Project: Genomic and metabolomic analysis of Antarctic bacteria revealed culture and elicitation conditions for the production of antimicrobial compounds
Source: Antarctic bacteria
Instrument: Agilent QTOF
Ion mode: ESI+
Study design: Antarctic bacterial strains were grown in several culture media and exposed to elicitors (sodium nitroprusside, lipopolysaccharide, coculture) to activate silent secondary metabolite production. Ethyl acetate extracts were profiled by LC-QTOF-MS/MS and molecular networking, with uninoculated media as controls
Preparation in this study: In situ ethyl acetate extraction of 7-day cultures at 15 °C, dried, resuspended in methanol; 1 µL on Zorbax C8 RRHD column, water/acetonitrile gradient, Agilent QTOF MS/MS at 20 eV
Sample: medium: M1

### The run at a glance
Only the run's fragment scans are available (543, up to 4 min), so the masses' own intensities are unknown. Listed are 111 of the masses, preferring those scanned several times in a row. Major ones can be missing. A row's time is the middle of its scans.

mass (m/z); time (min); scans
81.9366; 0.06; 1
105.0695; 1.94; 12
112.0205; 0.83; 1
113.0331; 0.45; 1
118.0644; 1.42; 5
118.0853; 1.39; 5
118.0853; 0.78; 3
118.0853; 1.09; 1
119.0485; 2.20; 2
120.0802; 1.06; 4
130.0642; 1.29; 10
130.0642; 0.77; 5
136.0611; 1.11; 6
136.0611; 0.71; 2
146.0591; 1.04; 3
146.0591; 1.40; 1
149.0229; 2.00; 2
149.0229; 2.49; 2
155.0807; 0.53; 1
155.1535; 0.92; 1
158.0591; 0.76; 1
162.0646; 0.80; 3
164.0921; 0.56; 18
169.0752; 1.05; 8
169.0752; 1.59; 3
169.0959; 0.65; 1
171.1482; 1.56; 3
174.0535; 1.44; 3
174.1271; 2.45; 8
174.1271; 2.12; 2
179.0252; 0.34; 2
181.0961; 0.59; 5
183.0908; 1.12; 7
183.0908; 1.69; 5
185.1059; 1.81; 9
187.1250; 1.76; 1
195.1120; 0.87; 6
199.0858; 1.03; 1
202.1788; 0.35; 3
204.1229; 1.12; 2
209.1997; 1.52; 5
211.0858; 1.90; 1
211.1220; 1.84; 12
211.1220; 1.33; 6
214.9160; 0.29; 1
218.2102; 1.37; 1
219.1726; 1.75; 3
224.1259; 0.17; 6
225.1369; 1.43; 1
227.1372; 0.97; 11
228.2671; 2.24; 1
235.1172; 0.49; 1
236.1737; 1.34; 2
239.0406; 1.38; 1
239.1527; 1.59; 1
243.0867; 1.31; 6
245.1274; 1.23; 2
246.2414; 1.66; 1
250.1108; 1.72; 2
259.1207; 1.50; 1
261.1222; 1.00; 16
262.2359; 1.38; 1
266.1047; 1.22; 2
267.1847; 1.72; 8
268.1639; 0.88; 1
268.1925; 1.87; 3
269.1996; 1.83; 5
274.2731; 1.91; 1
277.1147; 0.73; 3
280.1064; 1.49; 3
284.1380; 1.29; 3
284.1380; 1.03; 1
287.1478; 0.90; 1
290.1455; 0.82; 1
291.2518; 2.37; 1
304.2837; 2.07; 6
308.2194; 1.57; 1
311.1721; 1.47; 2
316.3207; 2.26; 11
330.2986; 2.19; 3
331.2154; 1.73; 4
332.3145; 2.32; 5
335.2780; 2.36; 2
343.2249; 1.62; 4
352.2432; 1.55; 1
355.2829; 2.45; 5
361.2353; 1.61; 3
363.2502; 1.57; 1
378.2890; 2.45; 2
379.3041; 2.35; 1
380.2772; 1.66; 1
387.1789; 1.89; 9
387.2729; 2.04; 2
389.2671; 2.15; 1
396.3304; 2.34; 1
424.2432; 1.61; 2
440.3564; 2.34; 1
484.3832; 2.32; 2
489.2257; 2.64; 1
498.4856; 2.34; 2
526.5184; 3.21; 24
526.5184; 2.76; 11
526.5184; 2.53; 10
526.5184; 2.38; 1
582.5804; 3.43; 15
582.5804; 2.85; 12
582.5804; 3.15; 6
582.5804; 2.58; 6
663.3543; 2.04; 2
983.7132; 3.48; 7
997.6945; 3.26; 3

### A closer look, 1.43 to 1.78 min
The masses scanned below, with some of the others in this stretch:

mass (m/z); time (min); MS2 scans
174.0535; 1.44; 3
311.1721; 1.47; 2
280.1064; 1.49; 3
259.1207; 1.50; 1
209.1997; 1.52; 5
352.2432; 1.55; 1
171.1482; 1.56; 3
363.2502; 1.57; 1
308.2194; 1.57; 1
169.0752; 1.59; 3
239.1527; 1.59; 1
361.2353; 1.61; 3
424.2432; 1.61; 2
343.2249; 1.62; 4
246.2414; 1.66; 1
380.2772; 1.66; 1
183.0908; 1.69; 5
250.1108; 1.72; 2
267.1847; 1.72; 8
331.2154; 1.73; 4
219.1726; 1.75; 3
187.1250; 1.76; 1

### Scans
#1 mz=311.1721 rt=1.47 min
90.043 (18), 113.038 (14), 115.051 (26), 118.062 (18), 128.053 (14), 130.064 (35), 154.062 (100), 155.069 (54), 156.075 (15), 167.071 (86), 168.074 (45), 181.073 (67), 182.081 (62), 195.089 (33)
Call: Likely formula C19H22N2O2 ([M+H]+, ion C19H23N2O2+). Much of the strong signal is not assigned to this ion.

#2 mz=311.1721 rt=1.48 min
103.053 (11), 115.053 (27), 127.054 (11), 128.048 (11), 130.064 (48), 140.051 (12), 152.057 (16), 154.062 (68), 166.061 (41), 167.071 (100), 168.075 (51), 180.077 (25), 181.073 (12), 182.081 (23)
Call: Likely formula C19H22N2O2 ([M+H]+, ion C19H23N2O2+). Much of the strong signal is not assigned to this ion.

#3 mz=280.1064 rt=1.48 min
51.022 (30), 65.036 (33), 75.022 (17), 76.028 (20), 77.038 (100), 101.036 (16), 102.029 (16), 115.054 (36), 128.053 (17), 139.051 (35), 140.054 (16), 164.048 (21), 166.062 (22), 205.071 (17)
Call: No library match. No confident formula. Small ions: 115.054 C9H7+.

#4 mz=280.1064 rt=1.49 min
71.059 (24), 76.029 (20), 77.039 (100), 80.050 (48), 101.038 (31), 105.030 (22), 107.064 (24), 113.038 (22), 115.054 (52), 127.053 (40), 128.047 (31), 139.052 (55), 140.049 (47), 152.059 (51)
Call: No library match. No confident formula. Small ions: 80.050 C5H6N+, 77.039 C6H5+, 71.059 C3H7N2+.

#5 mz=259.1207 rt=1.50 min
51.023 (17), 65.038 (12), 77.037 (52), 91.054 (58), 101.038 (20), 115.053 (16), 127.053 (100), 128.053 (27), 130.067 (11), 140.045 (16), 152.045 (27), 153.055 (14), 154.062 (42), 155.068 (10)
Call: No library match. Formula candidates: C10H19N4O2S+, score 0.19.

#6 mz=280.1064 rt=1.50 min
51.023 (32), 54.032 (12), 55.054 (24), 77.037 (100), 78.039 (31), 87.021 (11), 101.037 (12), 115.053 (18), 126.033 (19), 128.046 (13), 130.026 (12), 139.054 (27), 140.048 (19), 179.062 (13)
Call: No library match. No confident formula. Small ions: 55.054 C4H7+, 54.032 C3H4N+.

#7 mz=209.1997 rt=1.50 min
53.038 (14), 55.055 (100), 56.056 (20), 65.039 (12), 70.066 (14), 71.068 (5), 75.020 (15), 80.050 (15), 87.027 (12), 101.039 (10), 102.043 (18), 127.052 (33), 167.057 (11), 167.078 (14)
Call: The ion is C13H25N2+. This scan alone may not settle the call.
Peak formulas, by exact mass: 80.050 C5H6N+; 70.066 C4H8N+; 65.039 C5H5+; 55.055 C4H7+; 53.038 C4H5+
Possible structures for C13H24N2 [M+H]+ (probability): N,N'-dicyclohexylmethanimidamide, C(=NC1CCCCC1)NC1CCCCC1, p=13%; none of these, p=87%

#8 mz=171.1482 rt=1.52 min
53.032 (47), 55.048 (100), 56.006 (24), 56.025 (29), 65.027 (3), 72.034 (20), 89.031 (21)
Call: The ion is C9H19N2O+. This scan alone may not settle the call. Much of the strong signal is not assigned to this ion.

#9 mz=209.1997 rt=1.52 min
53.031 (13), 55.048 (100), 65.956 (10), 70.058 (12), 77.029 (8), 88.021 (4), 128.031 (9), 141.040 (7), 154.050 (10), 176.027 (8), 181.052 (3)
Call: Ion formula probably C13H25N2+. This scan alone may not settle the call. Much of the strong signal is not assigned to this ion.

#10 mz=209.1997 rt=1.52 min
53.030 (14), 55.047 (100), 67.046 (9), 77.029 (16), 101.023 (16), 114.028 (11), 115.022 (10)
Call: Ion formula probably C13H25N2+. This scan alone may not settle the call. Much of the strong signal is not assigned to this ion.

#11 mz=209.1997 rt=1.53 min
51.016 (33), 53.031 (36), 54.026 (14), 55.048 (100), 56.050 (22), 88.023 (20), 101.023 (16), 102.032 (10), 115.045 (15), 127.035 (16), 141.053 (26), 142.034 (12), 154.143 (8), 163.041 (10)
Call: Ion formula probably C13H25N2+. This scan alone may not settle the call. Much of the strong signal is not assigned to this ion.

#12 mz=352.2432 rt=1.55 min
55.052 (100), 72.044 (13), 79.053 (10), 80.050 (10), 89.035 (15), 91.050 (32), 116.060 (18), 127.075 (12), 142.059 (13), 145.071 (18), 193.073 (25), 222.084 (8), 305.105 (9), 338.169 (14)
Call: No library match. No confident formula. Small ions: 80.050 C5H6N+, 72.044 C3H6NO+, 55.052 C4H7+.

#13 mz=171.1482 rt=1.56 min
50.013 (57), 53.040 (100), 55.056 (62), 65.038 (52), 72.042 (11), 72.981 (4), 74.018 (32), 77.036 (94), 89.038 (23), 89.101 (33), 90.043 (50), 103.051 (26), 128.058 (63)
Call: The ion is C9H19N2O+. This scan alone may not settle the call. Much of the strong signal is not assigned to this ion.

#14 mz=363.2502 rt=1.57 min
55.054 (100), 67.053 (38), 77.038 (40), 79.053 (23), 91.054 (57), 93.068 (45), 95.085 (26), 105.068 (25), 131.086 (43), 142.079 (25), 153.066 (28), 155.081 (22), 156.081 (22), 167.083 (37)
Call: Likely formula C22H34O4 ([M+H]+, ion C22H35O4+).
Peak formulas, by exact mass: 131.086 C10H11+; 105.068 C8H9+; 95.085 C7H11+; 93.068 C7H9+; 91.054 C7H7+; 79.053 C6H7+; 77.038 C6H5+; 67.053 C5H7+; 55.054 C4H7+

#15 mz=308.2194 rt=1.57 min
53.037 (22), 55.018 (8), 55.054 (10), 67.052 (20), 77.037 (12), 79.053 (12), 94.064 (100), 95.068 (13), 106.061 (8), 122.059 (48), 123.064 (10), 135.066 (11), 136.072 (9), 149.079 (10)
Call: Likely formula C18H29NO3 ([M+H]+, ion C18H30NO3+).
Peak formulas, by exact mass: 122.059 C7H8NO+; 94.064 C6H8N+; 79.053 C6H7+; 77.037 C6H5+; 67.052 C5H7+; 55.054 C4H7+; 55.018 C3H3O+; 53.037 C4H5+
Possible structures for C18H29NO3 [M+H]+ (probability): 1-hydroxy-12-(5-hydroxy-6-methylpyridin-2-yl)dodecan-6-one, Cc1nc(CCCCCCC(=O)CCCCCO)ccc1O, p=19%; none of these, p=81%

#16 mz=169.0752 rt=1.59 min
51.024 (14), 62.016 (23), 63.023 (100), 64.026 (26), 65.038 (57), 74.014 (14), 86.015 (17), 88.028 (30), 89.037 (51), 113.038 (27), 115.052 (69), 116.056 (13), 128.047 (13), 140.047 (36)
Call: Tentatively Norharman, c1ccc2c(c1)[nH]c1cnccc12 (C11H8N2, [M+H]+).
Peak formulas, by exact mass: 113.038 C9H5+ loss of C2H4N2; 65.038 C5H5+; 63.023 C5H3+; 51.024 C4H3+
Possible structures for C11H8N2 [M+H]+ (probability): Norharman, c1ccc2c(c1)[nH]c1cnccc12, p=52%; C1=Cc2c[nH]c3cccc(c23)C=N1, p=4%; none of these, p=44%

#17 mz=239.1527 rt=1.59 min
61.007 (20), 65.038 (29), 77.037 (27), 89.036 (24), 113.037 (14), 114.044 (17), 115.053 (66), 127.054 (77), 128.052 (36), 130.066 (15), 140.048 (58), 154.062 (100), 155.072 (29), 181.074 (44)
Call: Ion formula probably C16H19N2+.
Peak formulas, by exact mass: 181.074 C12H9N2+ loss of C4H10; 140.048 C10H6N+ loss of C6H13N; 130.066 C9H8N+; 127.054 C10H7+; 115.053 C9H7+; 113.037 C9H5+; 77.037 C6H5+; 65.038 C5H5+

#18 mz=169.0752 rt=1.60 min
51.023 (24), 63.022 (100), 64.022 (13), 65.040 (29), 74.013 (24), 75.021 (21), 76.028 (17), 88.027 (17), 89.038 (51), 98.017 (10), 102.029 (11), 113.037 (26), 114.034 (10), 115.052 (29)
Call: Tentatively Norharman, c1ccc2c(c1)[nH]c1cnccc12 (C11H8N2, [M+H]+).
Peak formulas, by exact mass: 115.052 C9H7+ loss of C2H2N2; 113.037 C9H5+ loss of C2H4N2; 89.038 C7H5+ loss of C4H4N2; 65.040 C5H5+; 63.022 C5H3+; 51.023 C4H3+
Possible structures for C11H8N2 [M+H]+ (probability): Norharman, c1ccc2c(c1)[nH]c1cnccc12, p=52%; C1=Cc2c[nH]c3cccc(c23)C=N1, p=4%; none of these, p=44%

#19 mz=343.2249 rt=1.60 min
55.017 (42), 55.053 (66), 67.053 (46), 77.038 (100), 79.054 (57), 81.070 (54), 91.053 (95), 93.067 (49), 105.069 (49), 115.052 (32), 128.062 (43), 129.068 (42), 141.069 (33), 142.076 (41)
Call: Likely formula C22H30O3 ([M+H]+, ion C22H31O3+).
Peak formulas, by exact mass: 141.069 C11H9+; 129.068 C10H9+; 115.052 C9H7+; 105.069 C8H9+; 91.053 C7H7+; 81.070 C6H9+; 79.054 C6H7+; 77.038 C6H5+; 67.053 C5H7+; 55.053 C4H7+; 55.017 C3H3O+

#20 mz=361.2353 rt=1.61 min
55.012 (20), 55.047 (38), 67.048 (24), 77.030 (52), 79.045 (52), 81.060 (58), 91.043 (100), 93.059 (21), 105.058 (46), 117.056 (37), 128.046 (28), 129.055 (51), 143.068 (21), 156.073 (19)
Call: The ion is C22H33O4+. This scan alone may not settle the call. Much of the strong signal is not assigned to this ion.

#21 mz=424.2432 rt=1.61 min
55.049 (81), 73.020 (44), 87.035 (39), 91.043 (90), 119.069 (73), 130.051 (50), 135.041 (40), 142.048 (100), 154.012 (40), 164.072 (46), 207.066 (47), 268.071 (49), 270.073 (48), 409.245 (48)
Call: Ion formula probably C24H35NNaO4+. This ion alone may not settle the call.

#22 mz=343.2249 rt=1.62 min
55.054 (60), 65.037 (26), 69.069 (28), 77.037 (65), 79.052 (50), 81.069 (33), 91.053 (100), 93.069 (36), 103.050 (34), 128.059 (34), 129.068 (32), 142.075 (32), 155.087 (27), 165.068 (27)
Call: Likely formula C22H30O3 ([M+H]+, ion C22H31O3+).
Peak formulas, by exact mass: 165.068 C13H9+; 155.087 C12H11+; 93.069 C7H9+; 91.053 C7H7+; 81.069 C6H9+; 77.037 C6H5+; 69.069 C5H9+; 65.037 C5H5+; 55.054 C4H7+

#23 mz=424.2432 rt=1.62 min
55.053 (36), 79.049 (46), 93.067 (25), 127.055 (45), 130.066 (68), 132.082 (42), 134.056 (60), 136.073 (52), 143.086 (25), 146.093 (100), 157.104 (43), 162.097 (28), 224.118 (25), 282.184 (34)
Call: Ion formula probably C24H35NNaO4+. This ion alone may not settle the call.
Peak formulas, by exact mass: 146.093 C8H13NNa+; 143.086 C11H11+; 136.073 C6H11NNaO+; 134.056 C6H9NNaO+; 130.066 C9H8N+; 127.055 C10H7+; 55.053 C4H7+

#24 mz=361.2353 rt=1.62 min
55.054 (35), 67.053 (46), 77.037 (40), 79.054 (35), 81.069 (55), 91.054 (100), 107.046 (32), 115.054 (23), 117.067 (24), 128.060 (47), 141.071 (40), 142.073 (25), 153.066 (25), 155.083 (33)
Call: Likely formula C22H32O4 ([M+H]+, ion C22H33O4+).
Peak formulas, by exact mass: 115.054 C9H7+; 91.054 C7H7+; 81.069 C6H9+; 79.054 C6H7+; 77.037 C6H5+; 67.053 C5H7+; 55.054 C4H7+

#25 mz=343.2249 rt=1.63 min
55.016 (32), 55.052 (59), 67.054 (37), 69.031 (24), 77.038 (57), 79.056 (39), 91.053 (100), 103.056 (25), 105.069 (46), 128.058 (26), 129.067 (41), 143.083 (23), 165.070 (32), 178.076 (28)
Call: Appears at about the same time as scan 24, and together they fit one molecule, C22H32O4, as [M+H]+ there and [M+H-H2O]+ here. So this ion is probably C22H31O3+.
Peak formulas, by exact mass: 165.070 C13H9+; 105.069 C8H9+; 91.053 C7H7+; 77.038 C6H5+; 67.054 C5H7+; 55.016 C3H3O+

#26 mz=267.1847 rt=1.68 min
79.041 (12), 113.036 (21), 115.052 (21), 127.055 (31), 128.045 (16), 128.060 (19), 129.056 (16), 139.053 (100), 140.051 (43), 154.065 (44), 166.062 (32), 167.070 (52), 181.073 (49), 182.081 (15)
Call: Reads as calcium adduct ion (CaC14H29NO+).

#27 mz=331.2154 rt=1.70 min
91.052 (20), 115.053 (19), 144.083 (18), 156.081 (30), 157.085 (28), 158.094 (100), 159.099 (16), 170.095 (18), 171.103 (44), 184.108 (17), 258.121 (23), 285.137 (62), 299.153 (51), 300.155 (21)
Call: Ion formula probably C23H27N2+. This scan alone may not settle the call. Much of the strong signal is not assigned to this ion.

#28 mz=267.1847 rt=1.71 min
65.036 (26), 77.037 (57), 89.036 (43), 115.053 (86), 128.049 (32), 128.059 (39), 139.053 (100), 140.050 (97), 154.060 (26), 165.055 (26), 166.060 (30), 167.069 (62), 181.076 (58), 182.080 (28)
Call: Reads as calcium adduct ion (CaC14H29NO+).

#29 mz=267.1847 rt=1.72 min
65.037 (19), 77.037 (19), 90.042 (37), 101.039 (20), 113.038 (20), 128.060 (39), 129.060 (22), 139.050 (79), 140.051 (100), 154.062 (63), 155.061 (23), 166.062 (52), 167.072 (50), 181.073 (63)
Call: Reads as calcium adduct ion (CaC14H29NO+).

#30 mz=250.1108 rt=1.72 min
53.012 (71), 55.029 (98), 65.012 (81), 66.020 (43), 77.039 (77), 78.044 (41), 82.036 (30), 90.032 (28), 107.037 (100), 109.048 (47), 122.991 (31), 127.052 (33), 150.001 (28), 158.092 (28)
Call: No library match. No confident formula. Small ions: 77.039 C6H5+, 55.029 C2H3N2+, 53.012 C2HN2+.

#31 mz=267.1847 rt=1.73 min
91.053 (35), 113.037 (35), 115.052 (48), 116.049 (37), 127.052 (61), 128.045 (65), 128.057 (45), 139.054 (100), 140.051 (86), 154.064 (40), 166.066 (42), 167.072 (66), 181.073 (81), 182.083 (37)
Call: Reads as calcium adduct ion (CaC14H29NO+).

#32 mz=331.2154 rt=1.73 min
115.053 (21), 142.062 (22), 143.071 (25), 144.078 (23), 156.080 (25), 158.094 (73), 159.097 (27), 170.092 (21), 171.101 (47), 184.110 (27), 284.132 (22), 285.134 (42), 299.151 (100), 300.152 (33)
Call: Ion formula probably C23H27N2+. This scan alone may not settle the call. Much of the strong signal is not assigned to this ion.

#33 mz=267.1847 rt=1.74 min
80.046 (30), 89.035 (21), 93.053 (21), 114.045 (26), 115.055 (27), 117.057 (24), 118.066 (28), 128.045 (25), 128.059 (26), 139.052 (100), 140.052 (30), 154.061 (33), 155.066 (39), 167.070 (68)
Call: The ion is C18H23N2+. This scan alone may not settle the call. Much of the strong signal is not assigned to this ion.

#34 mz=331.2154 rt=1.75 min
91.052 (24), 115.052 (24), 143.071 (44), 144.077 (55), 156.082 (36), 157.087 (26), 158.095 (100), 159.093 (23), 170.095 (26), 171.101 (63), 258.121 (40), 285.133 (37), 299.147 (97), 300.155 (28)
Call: Ion formula probably C23H27N2+. Much of the strong signal is not assigned to this ion.

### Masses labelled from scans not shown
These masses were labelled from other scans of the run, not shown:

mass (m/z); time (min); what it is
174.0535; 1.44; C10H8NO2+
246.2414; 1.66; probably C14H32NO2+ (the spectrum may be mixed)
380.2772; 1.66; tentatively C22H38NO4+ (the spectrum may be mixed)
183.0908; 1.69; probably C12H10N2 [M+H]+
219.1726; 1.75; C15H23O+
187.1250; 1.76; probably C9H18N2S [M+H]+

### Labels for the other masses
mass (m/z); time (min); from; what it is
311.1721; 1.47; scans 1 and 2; probably C19H22N2O2 [M+H]+ (the spectrum may be mixed)
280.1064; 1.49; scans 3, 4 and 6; unknown
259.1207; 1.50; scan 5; unknown
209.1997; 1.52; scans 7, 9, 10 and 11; probably C13H25N2+
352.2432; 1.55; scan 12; unknown
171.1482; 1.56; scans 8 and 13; probably C9H19N2O+ (the spectrum may be mixed)
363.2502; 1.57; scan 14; probably C22H34O4 [M+H]+
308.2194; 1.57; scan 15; probably C18H29NO3 [M+H]+
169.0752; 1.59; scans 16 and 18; tentatively Norharman, C11H8N2 [M+H]+
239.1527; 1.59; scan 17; tentatively C16H19N2+
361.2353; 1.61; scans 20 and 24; probably C22H32O4 [M+H]+
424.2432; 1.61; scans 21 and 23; tentatively C24H35NNaO4+
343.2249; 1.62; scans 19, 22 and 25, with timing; probably [M+H-H2O]+ of the molecule that gives 361.2353 (C22H32O4)
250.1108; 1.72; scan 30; unknown
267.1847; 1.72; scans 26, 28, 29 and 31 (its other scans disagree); probably a calcium adduct ion
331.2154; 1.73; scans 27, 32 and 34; tentatively C23H27N2+ (the spectrum may be mixed)

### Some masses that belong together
- At 1.61 min, 2 masses probably come from one molecule, C22H32O4: 361.2353 [M+H]+ and 343.2249 [M+H-H2O]+.